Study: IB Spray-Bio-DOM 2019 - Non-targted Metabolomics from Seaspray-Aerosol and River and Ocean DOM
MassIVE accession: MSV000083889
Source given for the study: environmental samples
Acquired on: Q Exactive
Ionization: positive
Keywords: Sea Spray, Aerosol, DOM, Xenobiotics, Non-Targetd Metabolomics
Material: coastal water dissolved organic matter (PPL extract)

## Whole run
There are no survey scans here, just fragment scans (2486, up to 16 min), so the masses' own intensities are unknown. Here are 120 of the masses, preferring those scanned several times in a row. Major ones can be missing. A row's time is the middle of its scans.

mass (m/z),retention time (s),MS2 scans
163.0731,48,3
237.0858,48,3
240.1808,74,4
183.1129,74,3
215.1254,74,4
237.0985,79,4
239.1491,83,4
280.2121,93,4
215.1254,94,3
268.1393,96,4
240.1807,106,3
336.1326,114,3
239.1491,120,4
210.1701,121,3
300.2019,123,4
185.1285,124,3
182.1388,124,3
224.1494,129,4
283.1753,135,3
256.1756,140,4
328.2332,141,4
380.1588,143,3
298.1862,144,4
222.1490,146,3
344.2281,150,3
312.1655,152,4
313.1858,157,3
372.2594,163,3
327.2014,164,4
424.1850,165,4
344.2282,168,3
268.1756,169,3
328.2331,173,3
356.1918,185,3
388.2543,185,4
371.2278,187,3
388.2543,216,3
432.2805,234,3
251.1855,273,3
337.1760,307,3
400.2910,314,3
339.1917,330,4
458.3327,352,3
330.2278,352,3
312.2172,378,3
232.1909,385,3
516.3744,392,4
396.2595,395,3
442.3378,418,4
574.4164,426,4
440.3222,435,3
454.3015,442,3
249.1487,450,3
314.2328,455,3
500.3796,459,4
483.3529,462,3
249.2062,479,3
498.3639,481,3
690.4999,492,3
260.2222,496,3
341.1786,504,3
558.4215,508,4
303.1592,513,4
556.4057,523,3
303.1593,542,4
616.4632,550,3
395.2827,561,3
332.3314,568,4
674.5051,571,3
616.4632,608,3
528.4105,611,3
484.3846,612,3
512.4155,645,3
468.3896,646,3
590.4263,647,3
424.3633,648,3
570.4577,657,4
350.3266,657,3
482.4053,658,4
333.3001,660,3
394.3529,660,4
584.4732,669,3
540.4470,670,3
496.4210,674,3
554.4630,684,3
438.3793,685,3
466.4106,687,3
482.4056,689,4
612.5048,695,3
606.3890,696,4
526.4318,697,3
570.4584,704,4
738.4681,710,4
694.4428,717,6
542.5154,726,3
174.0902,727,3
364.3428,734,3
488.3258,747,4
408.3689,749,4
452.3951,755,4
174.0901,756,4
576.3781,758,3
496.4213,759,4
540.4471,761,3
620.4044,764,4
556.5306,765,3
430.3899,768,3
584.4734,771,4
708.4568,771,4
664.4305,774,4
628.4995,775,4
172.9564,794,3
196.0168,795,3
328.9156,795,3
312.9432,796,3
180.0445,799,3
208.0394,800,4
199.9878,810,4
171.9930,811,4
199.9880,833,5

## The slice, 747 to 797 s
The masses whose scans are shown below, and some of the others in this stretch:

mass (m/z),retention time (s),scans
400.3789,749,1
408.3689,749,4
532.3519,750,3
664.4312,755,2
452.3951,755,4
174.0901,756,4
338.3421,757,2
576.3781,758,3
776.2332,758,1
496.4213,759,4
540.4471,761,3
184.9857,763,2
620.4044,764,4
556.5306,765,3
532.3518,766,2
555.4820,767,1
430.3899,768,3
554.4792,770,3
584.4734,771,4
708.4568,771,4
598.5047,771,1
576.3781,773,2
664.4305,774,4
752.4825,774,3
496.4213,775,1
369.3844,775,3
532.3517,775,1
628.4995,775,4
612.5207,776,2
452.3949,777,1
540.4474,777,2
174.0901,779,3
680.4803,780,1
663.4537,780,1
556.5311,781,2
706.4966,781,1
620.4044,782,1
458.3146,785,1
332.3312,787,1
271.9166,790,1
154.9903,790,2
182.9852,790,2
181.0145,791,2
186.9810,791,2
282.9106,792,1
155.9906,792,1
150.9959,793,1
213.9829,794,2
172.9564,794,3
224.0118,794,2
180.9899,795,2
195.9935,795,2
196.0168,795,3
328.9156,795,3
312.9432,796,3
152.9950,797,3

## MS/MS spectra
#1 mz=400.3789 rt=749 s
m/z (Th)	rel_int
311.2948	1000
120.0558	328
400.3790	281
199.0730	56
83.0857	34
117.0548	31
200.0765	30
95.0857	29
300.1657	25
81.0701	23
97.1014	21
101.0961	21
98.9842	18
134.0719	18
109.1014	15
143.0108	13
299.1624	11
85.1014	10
Ion C24H50NO3+, likely [M]+ of C24H50NO3; structure open. Confidence 0.73.
Assigned peaks:
- 311.2948 = C20H39O2+ (C4H11NO lost)
- 400.3790 = C24H50NO3+ precursor
Possible structures for C24H50NO3 [M]+ (probability):
- 2-hydroxyethyl-dimethyl-(2-octadecanoyloxyethyl)azanium, CCCCCCCCCCCCCCCCCC(=O)OCC[N+](C)(C)CCO 40%
- other 60%

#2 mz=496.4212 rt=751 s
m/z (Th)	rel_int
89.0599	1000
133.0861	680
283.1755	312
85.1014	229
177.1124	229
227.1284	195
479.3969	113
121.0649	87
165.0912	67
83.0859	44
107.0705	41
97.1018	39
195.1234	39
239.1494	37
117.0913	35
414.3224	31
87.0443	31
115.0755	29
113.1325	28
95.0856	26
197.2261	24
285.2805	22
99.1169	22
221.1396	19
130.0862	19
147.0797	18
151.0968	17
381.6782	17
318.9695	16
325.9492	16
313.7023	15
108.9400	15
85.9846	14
Tentatively 3,6,9,12,15,18-Hexaoxadotriacontan-1-ol, CCCCCCCCCCCCCCOCCOCCOCCOCCOCCOCCO or a related isomer (C26H54O7, [M+NH4]+). Confidence 0.52. Likely class: Organooxygen compounds.
Assigned peaks:
- 83.0859 = C6H11+
- 85.1014 = C6H13+
- 107.0705 = C4H11O3+
- 121.0649 = C8H9O+
- 165.0912 = C10H13O2+
- 227.1284 = C12H19O4+
- 283.1755 = C12H27O7+
Possible structures for C26H54O7 [M+NH4]+ (probability):
- 3,6,9,12,15,18-Hexaoxadotriacontan-1-ol, CCCCCCCCCCCCCCOCCOCCOCCOCCOCCOCCO 35%
- other 65%

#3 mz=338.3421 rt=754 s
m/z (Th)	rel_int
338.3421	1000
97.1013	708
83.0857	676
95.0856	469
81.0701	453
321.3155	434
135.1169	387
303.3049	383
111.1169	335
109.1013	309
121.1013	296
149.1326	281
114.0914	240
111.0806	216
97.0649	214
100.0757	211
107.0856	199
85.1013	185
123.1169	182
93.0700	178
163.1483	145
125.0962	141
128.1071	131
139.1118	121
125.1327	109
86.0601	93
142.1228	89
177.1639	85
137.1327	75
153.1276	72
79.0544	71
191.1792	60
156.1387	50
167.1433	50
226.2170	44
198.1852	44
Ion C22H44NO+, likely [M+H]+ of C22H43NO; structure open. Confidence 0.98. Likely class: Fatty Acyls.
Assigned peaks:
- 79.0544 = C6H7+
- 81.0701 = C6H9+
- 83.0857 = C6H11+
- 85.1013 = C6H13+
- 86.0601 = C4H8NO+
- 93.0700 = C7H9+
- 95.0856 = C7H11+
- 97.0649 = C6H9O+
- 97.1013 = C7H13+
- 100.0757 = C5H10NO+
- 107.0856 = C8H11+
- 109.1013 = C8H13+
- 111.0806 = C7H11O+
- 111.1169 = C8H15+
- 114.0914 = C6H12NO+
- 121.1013 = C9H13+
- 123.1169 = C9H15+
- 125.0962 = C8H13O+
- 125.1327 = C9H17+
- 128.1071 = C7H14NO+
- 135.1169 = C10H15+
- 137.1327 = C10H17+
- 139.1118 = C9H15O+
- 142.1228 = C8H16NO+
- 149.1326 = C11H17+
- 153.1276 = C10H17O+
- 156.1387 = C9H18NO+
- 163.1483 = C12H19+
- 167.1433 = C11H19O+
- 177.1639 = C13H21+
- 198.1852 = C12H24NO+
- 226.2170 = C14H28NO+
- 303.3049 = C22H39+ (H2O + NH3 lost)
- 321.3155 = C22H41O+ (NH3 lost)
- 338.3421 = C22H44NO+ precursor

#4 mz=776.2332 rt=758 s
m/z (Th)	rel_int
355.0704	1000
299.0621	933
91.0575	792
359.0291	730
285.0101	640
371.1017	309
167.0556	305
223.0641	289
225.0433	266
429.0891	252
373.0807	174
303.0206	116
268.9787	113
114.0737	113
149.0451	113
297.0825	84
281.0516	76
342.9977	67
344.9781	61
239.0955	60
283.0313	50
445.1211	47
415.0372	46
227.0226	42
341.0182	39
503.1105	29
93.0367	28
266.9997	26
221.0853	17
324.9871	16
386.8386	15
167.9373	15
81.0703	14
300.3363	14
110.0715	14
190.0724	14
Reads as siloxane background ion. Confidence 0.95.

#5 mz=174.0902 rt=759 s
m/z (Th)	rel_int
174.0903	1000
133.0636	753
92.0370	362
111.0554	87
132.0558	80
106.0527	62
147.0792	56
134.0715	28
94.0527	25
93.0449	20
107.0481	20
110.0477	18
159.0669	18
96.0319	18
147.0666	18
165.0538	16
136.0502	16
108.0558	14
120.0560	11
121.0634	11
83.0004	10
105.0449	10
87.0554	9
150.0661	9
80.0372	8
Small ions: 132.0558 C7H6N3+.

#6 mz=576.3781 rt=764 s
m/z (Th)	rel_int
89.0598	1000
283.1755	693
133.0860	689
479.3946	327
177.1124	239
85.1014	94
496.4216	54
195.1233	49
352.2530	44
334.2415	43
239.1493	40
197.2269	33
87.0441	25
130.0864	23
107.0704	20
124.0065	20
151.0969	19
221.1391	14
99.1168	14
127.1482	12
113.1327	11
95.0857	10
Tentatively CCCCCCCCCCCCCCOCCOCCOCCOCCOCCOCCOS(=O)(=O)O or a related isomer (C26H54O10S, [M+NH4]+). Confidence 0.52. Likely class: Organic sulfuric acids and derivatives.
Assigned peaks:
- 85.1014 = C6H13+
- 89.0598 = C4H9O2+
- 177.1124 = C8H17O4+
- 195.1233 = C8H19O5+
- 239.1493 = C10H23O6+
- 283.1755 = C12H27O7+
- 479.3946 = C26H55O7+ (H3NO3S lost)

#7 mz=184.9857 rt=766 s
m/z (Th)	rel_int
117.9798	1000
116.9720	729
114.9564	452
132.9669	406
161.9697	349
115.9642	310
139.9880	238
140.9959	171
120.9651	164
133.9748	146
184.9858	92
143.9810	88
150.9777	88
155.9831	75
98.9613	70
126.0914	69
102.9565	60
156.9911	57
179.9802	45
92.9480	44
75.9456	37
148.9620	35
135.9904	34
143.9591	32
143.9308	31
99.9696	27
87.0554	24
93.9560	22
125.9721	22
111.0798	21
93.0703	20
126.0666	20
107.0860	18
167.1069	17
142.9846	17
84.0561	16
Reads as inorganic or metal-containing ion. Confidence 0.80.

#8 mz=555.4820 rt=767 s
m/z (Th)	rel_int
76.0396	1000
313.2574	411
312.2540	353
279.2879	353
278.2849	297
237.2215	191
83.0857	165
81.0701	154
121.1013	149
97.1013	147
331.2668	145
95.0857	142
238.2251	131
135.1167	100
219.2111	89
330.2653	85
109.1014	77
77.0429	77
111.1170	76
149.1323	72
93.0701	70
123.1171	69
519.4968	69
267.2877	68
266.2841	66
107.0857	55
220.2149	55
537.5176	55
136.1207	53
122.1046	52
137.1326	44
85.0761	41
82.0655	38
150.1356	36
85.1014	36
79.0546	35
Tentatively CC(C)CCCCCCCCCCCC(=O)OC(CCCCCCCCCCC(C)C)CC(=O)NCC(=O)O or a related isomer (C33H63NO5, [M+H]+). Confidence 0.51. Likely class: Carboxylic acids and derivatives. The selected precursor is its M+1 isotope peak.

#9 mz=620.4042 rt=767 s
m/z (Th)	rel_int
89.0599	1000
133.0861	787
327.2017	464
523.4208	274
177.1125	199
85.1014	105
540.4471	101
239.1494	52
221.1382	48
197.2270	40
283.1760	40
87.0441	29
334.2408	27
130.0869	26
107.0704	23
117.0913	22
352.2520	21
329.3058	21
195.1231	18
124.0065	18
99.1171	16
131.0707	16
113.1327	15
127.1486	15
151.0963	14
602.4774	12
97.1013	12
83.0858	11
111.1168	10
[M+NH4]+ of C28H58O11S; probably CCCCCCCCCCCCCCOCCOCCOCCOCCOCCOCCOCCOS(=O)(=O)O or a near isomer. Confidence 0.71. Likely class: Organic sulfuric acids and derivatives.
Assigned peaks:
- 85.1014 = C6H13+
- 89.0599 = C4H9O2+
- 177.1125 = C8H17O4+
- 197.2270 = C14H29+
- 221.1382 = C10H21O5+
- 239.1494 = C10H23O6+
- 327.2017 = C14H31O8+
- 523.4208 = C28H59O8+ (H3NO3S lost)

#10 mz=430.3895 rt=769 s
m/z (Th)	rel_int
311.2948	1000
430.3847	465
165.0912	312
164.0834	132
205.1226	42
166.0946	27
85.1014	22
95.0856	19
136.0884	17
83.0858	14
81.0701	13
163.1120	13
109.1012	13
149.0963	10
Ion formula probably C25H52NO4+. A better scan would help confirm this. Confidence 0.89.
Assigned peaks:
- 165.0912 = C10H13O2+
- 311.2948 = C20H39O2+
- 430.3847 = C25H52NO4+ precursor

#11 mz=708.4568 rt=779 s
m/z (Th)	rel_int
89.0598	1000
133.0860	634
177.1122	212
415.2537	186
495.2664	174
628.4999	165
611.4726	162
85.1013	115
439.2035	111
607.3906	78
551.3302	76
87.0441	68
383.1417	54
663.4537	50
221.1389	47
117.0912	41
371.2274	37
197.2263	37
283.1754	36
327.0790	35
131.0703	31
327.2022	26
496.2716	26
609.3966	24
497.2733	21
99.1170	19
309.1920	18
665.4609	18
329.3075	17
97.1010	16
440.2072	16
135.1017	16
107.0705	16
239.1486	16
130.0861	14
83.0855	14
Ion C32H70NO13S+, likely [M+NH4]+ of C32H66O13S; structure open. Confidence 0.83. Likely class: Organic sulfuric acids and derivatives.
Assigned peaks:
- 85.1013 = C6H13+
- 87.0441 = C4H7O2+
- 89.0598 = C4H9O2+
- 117.0912 = C6H13O2+
- 177.1122 = C8H17O4+
- 221.1389 = C10H21O5+
- 415.2537 = C18H39O10+
- 611.4726 = C32H67O10+ (H3NO3S lost)
Possible structures for C32H66O13S [M+NH4]+ (probability):
- CCCCCCCCCCCCCCOCCOCCOCCOCCOCCOCCOCCOCCOCCOS(=O)(=O)O 50%
- other 50%

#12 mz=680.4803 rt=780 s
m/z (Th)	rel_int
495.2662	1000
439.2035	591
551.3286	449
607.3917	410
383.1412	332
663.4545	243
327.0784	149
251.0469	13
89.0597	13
Likely Tris(2,4-di-tert-butylphenyl)phosphate, CC(C)(C)c1ccc(OP(=O)(Oc2ccc(C(C)(C)C)cc2C(C)(C)C)Oc2ccc(C(C)(C)C)cc2C(C)(C)C)c(C(C)(C)C)c1 (C42H63O4P, [M+NH4]+). Confidence 0.84. Likely class: Organic phosphoric acids and derivatives.
Assigned peaks:
- 327.0784 = C18H16O4P+
- 383.1412 = C22H24O4P+
- 439.2035 = C26H32O4P+
- 495.2662 = C30H40O4P+
- 551.3286 = C34H48O4P+
- 607.3917 = C38H56O4P+ (C4H11N lost)
- 663.4545 = C42H64O4P+ (NH3 lost)
Possible structures for C42H63O4P [M+NH4]+ (probability):
- Tris(2,4-di-tert-butylphenyl)phosphate, CC(C)(C)c1ccc(OP(=O)(Oc2ccc(C(C)(C)C)cc2C(C)(C)C)Oc2ccc(C(C)(C)C)cc2C(C)(C)C)c(C(C)(C)C)c1 84%
- other 16%

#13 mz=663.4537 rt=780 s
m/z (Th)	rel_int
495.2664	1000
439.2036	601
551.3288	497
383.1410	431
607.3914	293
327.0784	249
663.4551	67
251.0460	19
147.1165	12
Appears at about the same time as scan 12, and the two masses fit one molecule, C42H63O4P, as [M+NH4]+ there and [M+H]+ here. [M+H]+, C42H63O4P, CC(C)(C)c1ccc(OP(=O)(Oc2ccc(C(C)(C)C)cc2C(C)(C)C)Oc2ccc(C(C)(C)C)cc2C(C)(C)C)c(C(C)(C)C)c1, Tris(2,4-di-tert-butylphenyl)phosphate [level 2]. (Organic acids and derivatives > Organic phosphoric acids and derivatives).
Assigned peaks:
- 383.1410 = C22H24O4P+
- 439.2036 = C26H32O4P+
- 495.2664 = C30H40O4P+
- 551.3288 = C34H48O4P+
- 607.3914 = C38H56O4P+ (C4H8 lost)
- 663.4551 = C42H64O4P+ precursor

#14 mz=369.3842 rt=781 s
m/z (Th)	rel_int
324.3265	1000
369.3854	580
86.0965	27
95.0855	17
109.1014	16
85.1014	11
[M+H]+ of C23H48N2O; probably Stearamidopropyl dimethylamine, CCCCCCCCCCCCCCCCCC(=O)NCCCN(C)C or a near isomer. Confidence 0.81. Likely class: Fatty Acyls.
Assigned peaks:
- 324.3265 = C21H42NO+ (C2H7N lost)
- 369.3854 = C23H49N2O+ precursor

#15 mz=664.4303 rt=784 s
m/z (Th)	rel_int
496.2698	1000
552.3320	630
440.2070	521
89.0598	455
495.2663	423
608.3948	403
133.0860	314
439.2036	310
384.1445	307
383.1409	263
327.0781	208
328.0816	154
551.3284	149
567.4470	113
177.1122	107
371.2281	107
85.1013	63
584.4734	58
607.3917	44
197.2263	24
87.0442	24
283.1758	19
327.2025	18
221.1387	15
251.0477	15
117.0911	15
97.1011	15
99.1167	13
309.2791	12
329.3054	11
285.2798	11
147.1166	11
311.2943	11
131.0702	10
Composition C30H66NO12S+; not identified further. A better scan would help confirm this. Much of the strong signal is not assigned to this ion.

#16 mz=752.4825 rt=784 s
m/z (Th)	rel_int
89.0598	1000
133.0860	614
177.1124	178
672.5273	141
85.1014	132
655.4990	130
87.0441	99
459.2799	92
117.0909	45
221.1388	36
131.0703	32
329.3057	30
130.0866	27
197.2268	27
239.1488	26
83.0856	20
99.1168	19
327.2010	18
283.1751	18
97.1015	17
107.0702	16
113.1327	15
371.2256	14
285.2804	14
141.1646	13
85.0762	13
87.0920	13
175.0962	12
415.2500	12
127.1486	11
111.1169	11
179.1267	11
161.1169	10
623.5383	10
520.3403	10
Tentatively CCCCCCCCCCCCCCOCCOCCOCCOCCOCCOCCOCCOCCOCCOCCOS(=O)(=O)O or a related isomer (C34H70O14S, [M+NH4]+). Confidence 0.57.
Assigned peaks:
- 85.1014 = C6H13+
- 87.0441 = C4H7O2+
- 89.0598 = C4H9O2+
- 117.0909 = C6H13O2+
- 177.1124 = C8H17O4+
- 459.2799 = C20H43O11+
- 655.4990 = C34H71O11+ (H3NO3S lost)

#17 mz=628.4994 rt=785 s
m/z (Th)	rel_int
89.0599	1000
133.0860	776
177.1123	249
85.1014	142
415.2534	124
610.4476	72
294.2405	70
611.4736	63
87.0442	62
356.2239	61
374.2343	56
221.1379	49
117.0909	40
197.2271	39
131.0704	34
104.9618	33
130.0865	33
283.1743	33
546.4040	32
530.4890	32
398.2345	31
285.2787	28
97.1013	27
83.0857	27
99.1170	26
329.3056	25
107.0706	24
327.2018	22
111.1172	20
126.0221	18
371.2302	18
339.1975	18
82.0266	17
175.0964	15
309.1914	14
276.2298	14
Ion C32H70NO10+, likely [M+NH4]+ of C32H66O10; structure open. Confidence 0.94. Likely class: Organooxygen compounds.
Assigned peaks:
- 85.1014 = C6H13+
- 87.0442 = C4H7O2+
- 89.0599 = C4H9O2+
- 177.1123 = C8H17O4+
- 221.1379 = C10H21O5+
- 415.2534 = C18H39O10+
- 611.4736 = C32H67O10+ (NH3 lost)

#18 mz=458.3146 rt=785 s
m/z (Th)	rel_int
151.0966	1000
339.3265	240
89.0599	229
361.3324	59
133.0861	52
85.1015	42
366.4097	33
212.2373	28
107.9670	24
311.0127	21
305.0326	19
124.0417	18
Tentatively 2-[2-(2-pentadecoxyethoxy)ethoxy]ethyl hydrogen sulfate, CCCCCCCCCCCCCCCOCCOCCOCCOS(=O)(=O)O or a related isomer (C21H44O7S, [M+NH4]+). Confidence 0.65. Likely class: Organic sulfuric acids and derivatives. A better scan would help confirm this.
Assigned peaks:
- 85.1015 = C6H13+
- 89.0599 = C4H9O2+
- 151.0966 = C6H15O4+
- 361.3324 = C21H45O4+ (H3NO3S lost)

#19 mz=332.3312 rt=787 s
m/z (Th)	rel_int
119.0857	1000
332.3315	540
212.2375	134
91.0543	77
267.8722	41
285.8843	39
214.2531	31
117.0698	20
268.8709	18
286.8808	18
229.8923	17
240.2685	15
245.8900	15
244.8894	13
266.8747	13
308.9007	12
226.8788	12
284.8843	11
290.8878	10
[M]+ of C23H42N; probably dodecyl-[(4-ethylphenyl)methyl]-dimethylazanium, CCCCCCCCCCCC[N+](C)(C)Cc1ccc(CC)cc1 or a near isomer. Confidence 0.71. Likely class: Benzene and substituted derivatives.
Assigned peaks:
- 91.0543 = C7H7+
- 119.0857 = C9H11+
- 212.2375 = C14H30N+
- 332.3315 = C23H42N+ precursor

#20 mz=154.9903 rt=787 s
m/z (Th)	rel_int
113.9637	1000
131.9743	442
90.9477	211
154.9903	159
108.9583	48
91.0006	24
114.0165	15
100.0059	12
Reads as inorganic or metal-containing ion. Confidence 0.80.

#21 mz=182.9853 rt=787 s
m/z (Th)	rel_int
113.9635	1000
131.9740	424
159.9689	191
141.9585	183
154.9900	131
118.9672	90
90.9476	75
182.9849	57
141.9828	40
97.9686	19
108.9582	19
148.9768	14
Reads as inorganic or metal-containing ion. Confidence 0.80.

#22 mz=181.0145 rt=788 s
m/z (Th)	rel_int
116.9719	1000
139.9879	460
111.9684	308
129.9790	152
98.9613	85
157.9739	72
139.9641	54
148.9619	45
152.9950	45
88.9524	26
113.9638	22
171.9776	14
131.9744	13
Reads as inorganic or metal-containing ion. Confidence 0.80.

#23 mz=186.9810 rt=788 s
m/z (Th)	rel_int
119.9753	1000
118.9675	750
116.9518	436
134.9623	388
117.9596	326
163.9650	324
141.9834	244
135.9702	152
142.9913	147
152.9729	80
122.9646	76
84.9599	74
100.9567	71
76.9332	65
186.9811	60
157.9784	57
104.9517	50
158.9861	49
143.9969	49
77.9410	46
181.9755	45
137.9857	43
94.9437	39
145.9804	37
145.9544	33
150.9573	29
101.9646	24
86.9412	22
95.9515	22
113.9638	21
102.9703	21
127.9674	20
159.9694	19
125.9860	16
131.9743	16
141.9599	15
Reads as inorganic or metal-containing ion. Confidence 0.80.

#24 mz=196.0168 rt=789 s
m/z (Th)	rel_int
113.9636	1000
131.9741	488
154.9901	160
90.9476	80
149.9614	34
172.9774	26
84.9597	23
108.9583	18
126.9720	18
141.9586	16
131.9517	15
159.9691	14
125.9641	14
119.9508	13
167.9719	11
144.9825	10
Reads as inorganic or metal-containing ion. Confidence 0.80.

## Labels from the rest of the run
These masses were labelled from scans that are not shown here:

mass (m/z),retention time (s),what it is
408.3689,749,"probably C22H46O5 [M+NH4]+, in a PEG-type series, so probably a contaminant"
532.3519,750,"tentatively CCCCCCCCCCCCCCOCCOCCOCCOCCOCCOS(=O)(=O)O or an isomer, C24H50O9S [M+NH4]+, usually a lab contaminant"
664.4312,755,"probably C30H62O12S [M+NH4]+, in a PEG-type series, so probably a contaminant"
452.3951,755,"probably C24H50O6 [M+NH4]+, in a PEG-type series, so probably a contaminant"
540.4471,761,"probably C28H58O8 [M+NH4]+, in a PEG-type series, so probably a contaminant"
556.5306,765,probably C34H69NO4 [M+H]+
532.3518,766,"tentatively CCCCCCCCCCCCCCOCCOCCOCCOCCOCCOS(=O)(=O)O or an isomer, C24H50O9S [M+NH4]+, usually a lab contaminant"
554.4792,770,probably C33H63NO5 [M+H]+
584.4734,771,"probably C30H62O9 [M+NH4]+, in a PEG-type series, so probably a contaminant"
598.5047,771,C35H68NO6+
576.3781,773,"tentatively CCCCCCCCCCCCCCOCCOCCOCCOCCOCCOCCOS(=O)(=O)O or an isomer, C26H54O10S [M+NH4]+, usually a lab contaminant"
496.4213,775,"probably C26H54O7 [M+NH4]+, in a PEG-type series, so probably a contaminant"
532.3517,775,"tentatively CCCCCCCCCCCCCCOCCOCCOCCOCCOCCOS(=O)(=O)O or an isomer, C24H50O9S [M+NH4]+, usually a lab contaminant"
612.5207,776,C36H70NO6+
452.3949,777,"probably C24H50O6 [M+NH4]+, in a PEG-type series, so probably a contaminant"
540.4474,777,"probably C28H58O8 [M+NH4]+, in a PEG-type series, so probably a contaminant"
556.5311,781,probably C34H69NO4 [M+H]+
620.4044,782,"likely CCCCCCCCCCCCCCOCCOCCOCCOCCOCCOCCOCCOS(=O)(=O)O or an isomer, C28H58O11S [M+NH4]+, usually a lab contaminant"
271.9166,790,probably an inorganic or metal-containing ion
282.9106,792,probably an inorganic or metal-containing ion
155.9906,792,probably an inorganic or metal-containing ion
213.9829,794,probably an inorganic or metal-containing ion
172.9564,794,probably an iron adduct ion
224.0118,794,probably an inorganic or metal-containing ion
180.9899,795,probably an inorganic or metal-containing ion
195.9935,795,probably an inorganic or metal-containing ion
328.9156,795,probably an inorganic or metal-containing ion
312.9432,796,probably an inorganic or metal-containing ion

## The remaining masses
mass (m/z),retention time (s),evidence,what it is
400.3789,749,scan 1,probably C24H50NO3 [M]+
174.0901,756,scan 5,unlabelled
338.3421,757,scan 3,probably C22H43NO [M+H]+
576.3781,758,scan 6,"tentatively CCCCCCCCCCCCCCOCCOCCOCCOCCOCCOCCOS(=O)(=O)O or an isomer, C26H54O10S [M+NH4]+, usually a lab contaminant"
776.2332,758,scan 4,probably a siloxane background ion
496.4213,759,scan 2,"tentatively 3,6,9,12,15,18-Hexaoxadotriacontan-1-ol or an isomer, C26H54O7 [M+NH4]+, usually a lab contaminant"
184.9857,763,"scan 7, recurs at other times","probably an inorganic or metal-containing ion (perhaps background, or a peak's tail)"
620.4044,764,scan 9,"likely CCCCCCCCCCCCCCOCCOCCOCCOCCOCCOCCOCCOS(=O)(=O)O or an isomer, C28H58O11S [M+NH4]+, usually a lab contaminant"
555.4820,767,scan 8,perhaps an isotope peak of C33H64NO5+
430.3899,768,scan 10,tentatively C25H52NO4+
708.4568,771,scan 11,"probably C32H66O13S [M+NH4]+, in a PEG-type series, so probably a contaminant"
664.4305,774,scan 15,"probably C30H66NO12S+ (the spectrum may be mixed), in a PEG-type series, so probably a contaminant"
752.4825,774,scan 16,"tentatively CCCCCCCCCCCCCCOCCOCCOCCOCCOCCOCCOCCOCCOCCOCCOS(=O)(=O)O or an isomer, C34H70O14S [M+NH4]+, usually a lab contaminant"
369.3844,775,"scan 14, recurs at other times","likely Stearamidopropyl dimethylamine or an isomer, C23H48N2O [M+H]+, usually a lab contaminant (perhaps background, or a peak's tail)"
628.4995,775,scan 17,"probably C32H66O10 [M+NH4]+, in a PEG-type series, so probably a contaminant"
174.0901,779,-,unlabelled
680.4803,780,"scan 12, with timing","probably [M+NH4]+ of the molecule that gives 663.4537 (putatively Tris(2,4-di-tert-butylphenyl)phosphate), usually a lab contaminant"
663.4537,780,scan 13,"putatively Tris(2,4-di-tert-butylphenyl)phosphate, C42H63O4P [M+H]+, usually a lab contaminant"
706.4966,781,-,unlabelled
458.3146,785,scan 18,"tentatively 2-[2-(2-pentadecoxyethoxy)ethoxy]ethyl hydrogen sulfate or an isomer, C21H44O7S [M+NH4]+, usually a lab contaminant"
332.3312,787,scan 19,"likely dodecyl-[(4-ethylphenyl)methyl]-dimethylazanium or an isomer, C23H42N [M]+, usually a lab contaminant"
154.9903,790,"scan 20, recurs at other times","probably an inorganic or metal-containing ion (perhaps background, or a peak's tail)"
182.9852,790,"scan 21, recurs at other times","probably an inorganic or metal-containing ion (perhaps background, or a peak's tail)"
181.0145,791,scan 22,probably an inorganic or metal-containing ion
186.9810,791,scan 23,probably an inorganic or metal-containing ion
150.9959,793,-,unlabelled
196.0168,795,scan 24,probably an inorganic or metal-containing ion
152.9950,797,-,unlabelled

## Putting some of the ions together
- At 780 s, 2 masses probably come from one molecule, putatively Tris(2,4-di-tert-butylphenyl)phosphate (C42H63O4P), usually a lab contaminant: 663.4537 [M+H]+ and 680.4803 [M+NH4]+.